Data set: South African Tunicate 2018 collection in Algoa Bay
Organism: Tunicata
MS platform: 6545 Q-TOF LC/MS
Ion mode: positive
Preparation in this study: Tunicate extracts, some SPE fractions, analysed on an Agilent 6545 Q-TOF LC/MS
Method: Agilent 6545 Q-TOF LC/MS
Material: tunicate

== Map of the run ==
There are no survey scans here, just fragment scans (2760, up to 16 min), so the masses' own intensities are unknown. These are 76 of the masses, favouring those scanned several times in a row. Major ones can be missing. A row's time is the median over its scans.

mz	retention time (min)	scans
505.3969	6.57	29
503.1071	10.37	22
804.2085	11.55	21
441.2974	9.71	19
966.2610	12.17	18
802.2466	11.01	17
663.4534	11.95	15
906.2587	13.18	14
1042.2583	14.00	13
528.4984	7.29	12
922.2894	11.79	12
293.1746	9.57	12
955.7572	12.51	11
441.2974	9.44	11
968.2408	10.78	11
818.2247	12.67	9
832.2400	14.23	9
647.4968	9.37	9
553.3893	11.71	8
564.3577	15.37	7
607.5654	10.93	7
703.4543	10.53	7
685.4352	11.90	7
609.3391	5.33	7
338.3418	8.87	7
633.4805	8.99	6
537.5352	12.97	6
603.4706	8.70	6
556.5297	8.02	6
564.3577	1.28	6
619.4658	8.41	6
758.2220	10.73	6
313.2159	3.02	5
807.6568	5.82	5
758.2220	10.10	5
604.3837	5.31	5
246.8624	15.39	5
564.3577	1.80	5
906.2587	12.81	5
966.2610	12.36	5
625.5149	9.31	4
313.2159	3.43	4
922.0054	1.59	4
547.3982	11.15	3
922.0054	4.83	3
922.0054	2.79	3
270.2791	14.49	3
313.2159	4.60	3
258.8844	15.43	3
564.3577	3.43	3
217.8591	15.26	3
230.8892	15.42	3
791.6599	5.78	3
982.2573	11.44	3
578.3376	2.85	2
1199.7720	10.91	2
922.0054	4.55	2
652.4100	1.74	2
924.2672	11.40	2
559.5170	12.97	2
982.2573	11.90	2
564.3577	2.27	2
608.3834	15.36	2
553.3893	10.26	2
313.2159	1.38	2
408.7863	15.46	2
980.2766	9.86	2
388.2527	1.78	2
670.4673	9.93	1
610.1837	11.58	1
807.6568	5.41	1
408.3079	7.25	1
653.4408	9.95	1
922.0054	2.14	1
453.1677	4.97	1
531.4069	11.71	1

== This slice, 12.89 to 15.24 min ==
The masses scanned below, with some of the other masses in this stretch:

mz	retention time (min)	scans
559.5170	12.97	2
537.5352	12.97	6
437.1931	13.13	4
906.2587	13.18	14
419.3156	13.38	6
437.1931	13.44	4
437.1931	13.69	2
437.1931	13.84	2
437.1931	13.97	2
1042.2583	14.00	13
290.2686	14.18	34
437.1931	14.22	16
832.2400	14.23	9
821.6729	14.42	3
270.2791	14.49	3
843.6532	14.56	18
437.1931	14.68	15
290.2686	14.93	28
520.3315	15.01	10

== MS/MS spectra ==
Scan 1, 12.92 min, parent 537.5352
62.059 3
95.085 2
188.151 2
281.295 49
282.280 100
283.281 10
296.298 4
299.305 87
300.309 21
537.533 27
[M+H]+ of C34H68N2O2; a weak lead is N-[2-(hexadecanoylamino)ethyl]hexadecanamide, CCCCCCCCCCCCCCCC(=O)NCCNC(=O)CCCCCCCCCCCCCCC or something close to it. Estimated probability 0.67. Class: Fatty Acyls.
Peak assignments: 281.295 = C18H37N2+; 282.280 = C18H36NO+; 299.305 = C18H39N2O+; 537.533 = C34H69N2O2+ precursor

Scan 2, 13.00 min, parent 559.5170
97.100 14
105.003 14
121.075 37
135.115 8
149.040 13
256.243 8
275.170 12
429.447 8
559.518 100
Appears at about the same time as scan 1, and the two masses fit one molecule, C34H68N2O2, as [M+H]+ there and [M+Na]+ here. So this ion is probably C34H68N2NaO2+.

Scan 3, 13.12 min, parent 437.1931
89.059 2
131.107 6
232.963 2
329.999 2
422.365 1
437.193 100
Tentative composition C24H30NaO6+. This scan alone may not settle the call.

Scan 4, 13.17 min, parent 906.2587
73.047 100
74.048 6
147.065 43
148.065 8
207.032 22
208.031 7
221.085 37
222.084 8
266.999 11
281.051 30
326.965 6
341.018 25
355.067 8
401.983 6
Likely siloxane background ion. Estimated probability 0.95.

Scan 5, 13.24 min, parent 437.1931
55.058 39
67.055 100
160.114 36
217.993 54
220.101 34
Tentative composition C24H30NaO6+. This scan alone may not settle the call. Much of the strong signal is not assigned to this ion.

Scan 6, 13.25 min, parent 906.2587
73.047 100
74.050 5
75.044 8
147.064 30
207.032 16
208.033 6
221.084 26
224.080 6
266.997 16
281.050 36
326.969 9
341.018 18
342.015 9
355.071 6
Likely siloxane background ion. Estimated probability 0.95.

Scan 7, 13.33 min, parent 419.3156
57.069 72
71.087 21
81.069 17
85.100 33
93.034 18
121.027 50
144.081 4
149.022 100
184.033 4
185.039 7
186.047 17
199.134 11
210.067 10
Composition C26H43O4+; not identified further. This scan alone may not settle the call.

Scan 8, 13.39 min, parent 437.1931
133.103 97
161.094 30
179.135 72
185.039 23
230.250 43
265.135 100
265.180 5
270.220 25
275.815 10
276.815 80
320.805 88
Tentative composition C24H30NaO6+. This scan alone may not settle the call. Much of the strong signal is not assigned to this ion.

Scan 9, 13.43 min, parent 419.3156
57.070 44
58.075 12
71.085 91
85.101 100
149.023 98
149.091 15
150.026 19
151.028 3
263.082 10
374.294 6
Formula candidates: C26H43O4+, score 0.73. If right, neutral C26H42O4, [M+H]+. Assuming C26H43O4+: peaks explained: 149.023 C8H5O3+, 85.101 C6H13+, 71.085 C5H11+, 57.070 C4H9+. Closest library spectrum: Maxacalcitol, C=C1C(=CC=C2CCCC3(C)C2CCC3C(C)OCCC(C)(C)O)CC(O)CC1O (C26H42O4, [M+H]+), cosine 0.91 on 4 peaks; too weak to name it.

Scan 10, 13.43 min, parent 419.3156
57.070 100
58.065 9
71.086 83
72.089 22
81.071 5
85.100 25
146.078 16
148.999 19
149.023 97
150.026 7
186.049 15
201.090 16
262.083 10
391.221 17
[M+H]+ of C26H42O4; a weak lead is Diisononyl phthalate, CC(C)CCCCCCOC(=O)c1ccccc1C(=O)OCCCCCCC(C)C or something close to it. Estimated probability 0.65. Class: Benzene and substituted derivatives. This scan alone may not settle the call.
Peak assignments: 57.070 = C4H9+; 71.086 = C5H11+; 149.023 = C8H5O3+; 201.090 = C13H13O2+
Chance of each structure for C26H42O4 [M+H]+: Diisononyl phthalate, CC(C)CCCCCCOC(=O)c1ccccc1C(=O)OCCCCCCC(C)C (0.34); Bis(3,5,5-trimethylhexyl) phthalate, CC(CCOC(=O)c1ccccc1C(=O)OCCC(C)CC(C)(C)C)CC(C)(C)C (0.08); CC(C)CCCCCCCOC(=O)c1ccccc1C(=O)OCCCCCC(C)C (0.06); Dinonyl phthalate, CCCCCCCCCOC(=O)c1ccccc1C(=O)OCCCCCCCCC (0.03); bis(2,6-dimethylheptyl) benzene-1,2-dicarboxylate, CC(C)CCCC(C)COC(=O)c1ccccc1C(=O)OCC(C)CCCC(C)C (0.03); not listed (0.46)

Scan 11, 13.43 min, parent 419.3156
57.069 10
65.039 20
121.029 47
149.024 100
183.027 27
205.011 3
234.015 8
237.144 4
Likely formula C26H42O4 ([M+H]+, ion C26H43O4+). Estimated probability 0.95.
Peak assignments: 65.039 = C5H5+; 121.029 = C7H5O2+; 149.024 = C8H5O3+
Chance of each structure for C26H42O4 [M+H]+: Diisononyl phthalate, CC(C)CCCCCCOC(=O)c1ccccc1C(=O)OCCCCCCC(C)C (0.14); Octyl decyl phthalate, CCCCCCCCCCOC(=O)c1ccccc1C(=O)OCCCCCCCC (0.10); Dinonyl phthalate, CCCCCCCCCOC(=O)c1ccccc1C(=O)OCCCCCCCCC (0.04); 1-O-heptyl 2-O-undecyl benzene-1,2-dicarboxylate, CCCCCCCCCCCOC(=O)c1ccccc1C(=O)OCCCCCCC (0.04); not listed (0.68)

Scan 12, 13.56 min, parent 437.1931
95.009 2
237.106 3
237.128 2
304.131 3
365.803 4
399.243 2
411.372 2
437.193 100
Tentative composition C24H30NaO6+. This scan alone may not settle the call.

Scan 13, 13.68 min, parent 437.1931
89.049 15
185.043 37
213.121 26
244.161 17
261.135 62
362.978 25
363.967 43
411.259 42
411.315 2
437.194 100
Tentative composition C24H30NaO6+. This scan alone may not settle the call.

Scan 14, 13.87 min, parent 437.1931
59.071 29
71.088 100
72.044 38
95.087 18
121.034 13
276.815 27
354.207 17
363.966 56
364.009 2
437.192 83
Tentative composition C24H30NaO6+. This scan alone may not settle the call. Much of the strong signal is not assigned to this ion.

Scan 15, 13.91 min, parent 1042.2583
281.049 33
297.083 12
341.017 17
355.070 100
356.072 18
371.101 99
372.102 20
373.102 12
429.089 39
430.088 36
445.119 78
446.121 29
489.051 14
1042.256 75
Unassigned.

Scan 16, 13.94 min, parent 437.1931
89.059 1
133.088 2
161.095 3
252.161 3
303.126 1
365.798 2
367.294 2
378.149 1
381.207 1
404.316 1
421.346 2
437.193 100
Tentative composition C24H30NaO6+. This scan alone may not settle the call.

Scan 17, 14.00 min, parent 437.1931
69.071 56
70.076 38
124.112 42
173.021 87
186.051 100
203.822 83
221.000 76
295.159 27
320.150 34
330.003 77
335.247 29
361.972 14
Tentative composition C24H30NaO6+. This scan alone may not settle the call. Much of the strong signal is not assigned to this ion.

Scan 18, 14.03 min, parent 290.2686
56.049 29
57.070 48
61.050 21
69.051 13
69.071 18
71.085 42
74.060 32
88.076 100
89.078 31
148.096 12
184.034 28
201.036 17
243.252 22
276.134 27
Composition C16H36NO3+; not identified further. This scan alone may not settle the call. Estimated probability 0.94.
Peak assignments: 56.049 = C3H6N+; 57.070 = C4H9+; 69.071 = C5H9+; 71.085 = C5H11+; 74.060 = C3H8NO+; 88.076 = C4H10NO+; 148.096 = C6H14NO3+ (loss of C10H22)

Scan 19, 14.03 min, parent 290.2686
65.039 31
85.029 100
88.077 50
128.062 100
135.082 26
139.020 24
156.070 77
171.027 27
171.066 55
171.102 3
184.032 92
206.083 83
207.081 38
Composition C16H36NO3+; not identified further. This scan alone may not settle the call. Much of the strong signal is not assigned to this ion.

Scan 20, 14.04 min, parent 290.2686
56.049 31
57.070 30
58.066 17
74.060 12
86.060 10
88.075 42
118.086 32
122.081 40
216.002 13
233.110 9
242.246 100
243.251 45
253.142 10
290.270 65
[M+H]+ of C16H35NO3; a weak lead is N,N-bis(2-hydroxyethyl)dodecan-1-amine oxide, CCCCCCCCCCCC[N+]([O-])(CCO)CCO or something close to it. Estimated probability 0.51. Class: Organonitrogen compounds.
Peak assignments: 56.049 = C3H6N+; 57.070 = C4H9+; 74.060 = C3H8NO+; 86.060 = C4H8NO+; 88.075 = C4H10NO+; 118.086 = C5H12NO2+ (loss of C11H24O); 122.081 = C4H12NO3+ (loss of C12H24); 242.246 = C15H32NO+ (loss of CH4O2); 290.270 = C16H36NO3+ precursor
Chance of each structure for C16H35NO3 [M+H]+: N,N-bis(2-hydroxyethyl)dodecan-1-amine oxide, CCCCCCCCCCCC[N+]([O-])(CCO)CCO (0.44); not listed (0.56)

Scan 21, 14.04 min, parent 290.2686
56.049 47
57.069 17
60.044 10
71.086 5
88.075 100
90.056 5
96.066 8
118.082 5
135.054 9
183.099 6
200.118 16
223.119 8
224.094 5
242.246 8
Likely formula C16H35NO3 ([M+H]+, ion C16H36NO3+). This scan alone may not settle the call. Estimated probability 0.84.
Peak assignments: 56.049 = C3H6N+; 57.069 = C4H9+; 60.044 = C2H6NO+; 71.086 = C5H11+; 88.075 = C4H10NO+; 90.056 = C3H8NO2+
Chance of each structure for C16H35NO3 [M+H]+: N,N-bis(2-hydroxyethyl)dodecan-1-amine oxide, CCCCCCCCCCCC[N+]([O-])(CCO)CCO (0.44); not listed (0.56)

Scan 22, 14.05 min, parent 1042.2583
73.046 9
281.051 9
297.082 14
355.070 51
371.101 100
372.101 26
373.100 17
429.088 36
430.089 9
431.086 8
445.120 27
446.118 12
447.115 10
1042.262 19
Likely siloxane background ion. This scan alone may not settle the call. Estimated probability 0.93.

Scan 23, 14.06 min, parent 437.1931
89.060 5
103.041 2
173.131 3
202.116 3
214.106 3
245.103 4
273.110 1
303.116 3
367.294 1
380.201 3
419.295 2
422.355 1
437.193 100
Tentative composition C24H30NaO6+. This scan alone may not settle the call.

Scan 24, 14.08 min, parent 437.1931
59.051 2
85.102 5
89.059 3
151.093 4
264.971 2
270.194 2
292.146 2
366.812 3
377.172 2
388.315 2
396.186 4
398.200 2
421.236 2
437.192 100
Tentative composition C24H30NaO6+. This scan alone may not settle the call.

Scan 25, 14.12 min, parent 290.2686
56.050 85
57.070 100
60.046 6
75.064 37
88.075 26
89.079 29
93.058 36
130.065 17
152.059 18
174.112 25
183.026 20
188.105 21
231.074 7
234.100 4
Likely formula C16H35NO3 ([M+H]+, ion C16H36NO3+). Estimated probability 0.81.
Peak assignments: 56.050 = C3H6N+; 57.070 = C4H9+; 88.075 = C4H10NO+

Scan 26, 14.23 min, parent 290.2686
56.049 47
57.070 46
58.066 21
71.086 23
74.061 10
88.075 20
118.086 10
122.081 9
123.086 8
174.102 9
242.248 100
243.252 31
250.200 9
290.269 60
[M+H]+ of C16H35NO3; a weak lead is N,N-bis(2-hydroxyethyl)dodecan-1-amine oxide, CCCCCCCCCCCC[N+]([O-])(CCO)CCO or something close to it. Estimated probability 0.51. Class: Organonitrogen compounds.
Peak assignments: 56.049 = C3H6N+; 57.070 = C4H9+; 58.066 = C3H8N+; 71.086 = C5H11+; 88.075 = C4H10NO+; 118.086 = C5H12NO2+ (loss of C11H24O); 122.081 = C4H12NO3+ (loss of C12H24); 242.248 = C15H32NO+ (loss of CH4O2); 290.269 = C16H36NO3+ precursor
Chance of each structure for C16H35NO3 [M+H]+: N,N-bis(2-hydroxyethyl)dodecan-1-amine oxide, CCCCCCCCCCCC[N+]([O-])(CCO)CCO (0.43); not listed (0.57)

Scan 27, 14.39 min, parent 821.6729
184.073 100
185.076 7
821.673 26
Tentative composition C45H94N2O8P+. Estimated probability 0.65.
Peak assignments: 184.073 = C5H15NO4P+; 821.673 = C45H94N2O8P+ precursor

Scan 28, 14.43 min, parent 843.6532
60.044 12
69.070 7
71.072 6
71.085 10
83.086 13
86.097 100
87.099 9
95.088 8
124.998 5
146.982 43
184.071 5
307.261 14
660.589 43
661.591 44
Likely formula C45H93N2O8P ([M+Na]+, ion C45H93N2NaO8P+). Estimated probability 0.77.
Peak assignments: 60.044 = C2H6NO+; 69.070 = C5H9+; 71.085 = C5H11+; 83.086 = C6H11+; 86.097 = C5H12N+; 124.998 = C4HN2O3+; 146.982 = C2H5NaO4P+; 307.261 = C18H36NaO2+

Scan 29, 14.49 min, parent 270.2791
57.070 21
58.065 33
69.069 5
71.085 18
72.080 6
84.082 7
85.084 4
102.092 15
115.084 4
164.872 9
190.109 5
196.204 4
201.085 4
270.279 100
Likely formula C17H36NO ([M]+, ion C17H36NO+). Estimated probability 0.83.
Peak assignments: 57.070 = C4H9+; 58.065 = C3H8N+; 69.069 = C5H9+; 71.085 = C5H11+ (loss of C12H25NO); 72.080 = C4H10N+ (loss of C13H26O); 84.082 = C5H10N+ (loss of C12H26O); 102.092 = C5H12NO+ (loss of C12H24); 270.279 = C17H36NO+ precursor
Chance of each structure for C17H36NO [M]+: dodecyl-[(E)-3-hydroxyprop-1-enyl]-dimethylazanium, CCCCCCCCCCCC[N+](C)(C)C=CCO (0.26); dodecyl-dimethyl-(oxiran-2-ylmethyl)azanium, CCCCCCCCCCCC[N+](C)(C)CC1CO1 (0.10); dodecyl-dimethyl-(2-oxopropyl)azanium, CCCCCCCCCCCC[N+](C)(C)CC(C)=O (0.04); not listed (0.60)

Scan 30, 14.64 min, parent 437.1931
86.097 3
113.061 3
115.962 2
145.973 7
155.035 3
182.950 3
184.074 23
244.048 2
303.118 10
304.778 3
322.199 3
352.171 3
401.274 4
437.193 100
Low-mass fragments fit 86.097 C5H12N+.

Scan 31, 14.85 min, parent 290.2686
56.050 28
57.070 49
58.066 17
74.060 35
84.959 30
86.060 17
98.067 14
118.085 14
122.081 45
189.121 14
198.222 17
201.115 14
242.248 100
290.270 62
Likely formula C16H35NO3 ([M+H]+, ion C16H36NO3+). Estimated probability 0.83.
Peak assignments: 56.050 = C3H6N+; 57.070 = C4H9+; 74.060 = C3H8NO+; 86.060 = C4H8NO+; 118.085 = C5H12NO2+ (loss of C11H24O); 122.081 = C4H12NO3+ (loss of C12H24); 198.222 = C13H28N+ (loss of C3H8O3); 242.248 = C15H32NO+ (loss of CH4O2); 290.270 = C16H36NO3+ precursor
Chance of each structure for C16H35NO3 [M+H]+: N,N-bis(2-hydroxyethyl)dodecan-1-amine oxide, CCCCCCCCCCCC[N+]([O-])(CCO)CCO (0.41); not listed (0.59)

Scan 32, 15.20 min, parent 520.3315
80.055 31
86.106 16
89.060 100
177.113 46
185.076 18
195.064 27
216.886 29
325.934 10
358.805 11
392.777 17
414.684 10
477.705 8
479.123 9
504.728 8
[M+NH4]+ of C22H46O12, probably undecaethylene glycol, OCCOCCOCCOCCOCCOCCOCCOCCOCCOCCOCCO.

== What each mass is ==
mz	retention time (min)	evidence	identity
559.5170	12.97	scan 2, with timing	probably [M+Na]+ of the molecule that gives 537.5352 (tentatively N-[2-(hexadecanoylamino)ethyl]hexadecanamide or an isomer), usually a lab contaminant
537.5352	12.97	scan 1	tentatively N-[2-(hexadecanoylamino)ethyl]hexadecanamide or an isomer, C34H68N2O2 [M+H]+, usually a lab contaminant
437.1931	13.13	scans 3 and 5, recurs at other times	tentatively C24H30NaO6+ (perhaps background, or a peak's tail)
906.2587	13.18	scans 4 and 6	probably a siloxane background ion
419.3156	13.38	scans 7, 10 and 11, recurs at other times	tentatively Diisononyl phthalate or an isomer, C26H42O4 [M+H]+, usually a lab contaminant (perhaps background, or a peak's tail)
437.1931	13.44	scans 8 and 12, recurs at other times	tentatively C24H30NaO6+ (the spectrum may be mixed) (perhaps background, or a peak's tail)
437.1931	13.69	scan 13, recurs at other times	tentatively C24H30NaO6+ (perhaps background, or a peak's tail)
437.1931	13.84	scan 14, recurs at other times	tentatively C24H30NaO6+ (the spectrum may be mixed) (perhaps background, or a peak's tail)
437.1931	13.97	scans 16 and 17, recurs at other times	tentatively C24H30NaO6+ (perhaps background, or a peak's tail)
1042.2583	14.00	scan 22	probably a siloxane background ion
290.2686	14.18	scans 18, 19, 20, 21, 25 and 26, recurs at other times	tentatively N,N-bis(2-hydroxyethyl)dodecan-1-amine oxide or an isomer, C16H35NO3 [M+H]+, usually a lab contaminant (perhaps background, or a peak's tail)
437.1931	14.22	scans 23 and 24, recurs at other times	tentatively C24H30NaO6+ (perhaps background, or a peak's tail)
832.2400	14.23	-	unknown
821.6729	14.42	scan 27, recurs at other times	tentatively C45H94N2O8P+ (perhaps background, or a peak's tail)
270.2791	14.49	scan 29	probably C17H36NO [M]+
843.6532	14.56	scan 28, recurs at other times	probably C45H93N2O8P [M+Na]+ (perhaps background, or a peak's tail)
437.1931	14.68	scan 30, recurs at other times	unknown (perhaps background, or a peak's tail)
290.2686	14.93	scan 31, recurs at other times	probably C16H35NO3 [M+H]+ (perhaps background, or a peak's tail)
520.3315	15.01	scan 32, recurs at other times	likely undecaethylene glycol, C22H46O12 [M+NH4]+, usually a lab contaminant (perhaps background, or a peak's tail)

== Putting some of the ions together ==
- At 12.97 min, 2 masses probably come from one molecule, tentatively N-[2-(hexadecanoylamino)ethyl]hexadecanamide or an isomer (C34H68N2O2), usually a lab contaminant: 537.5352 [M+H]+ and 559.5170 [M+Na]+.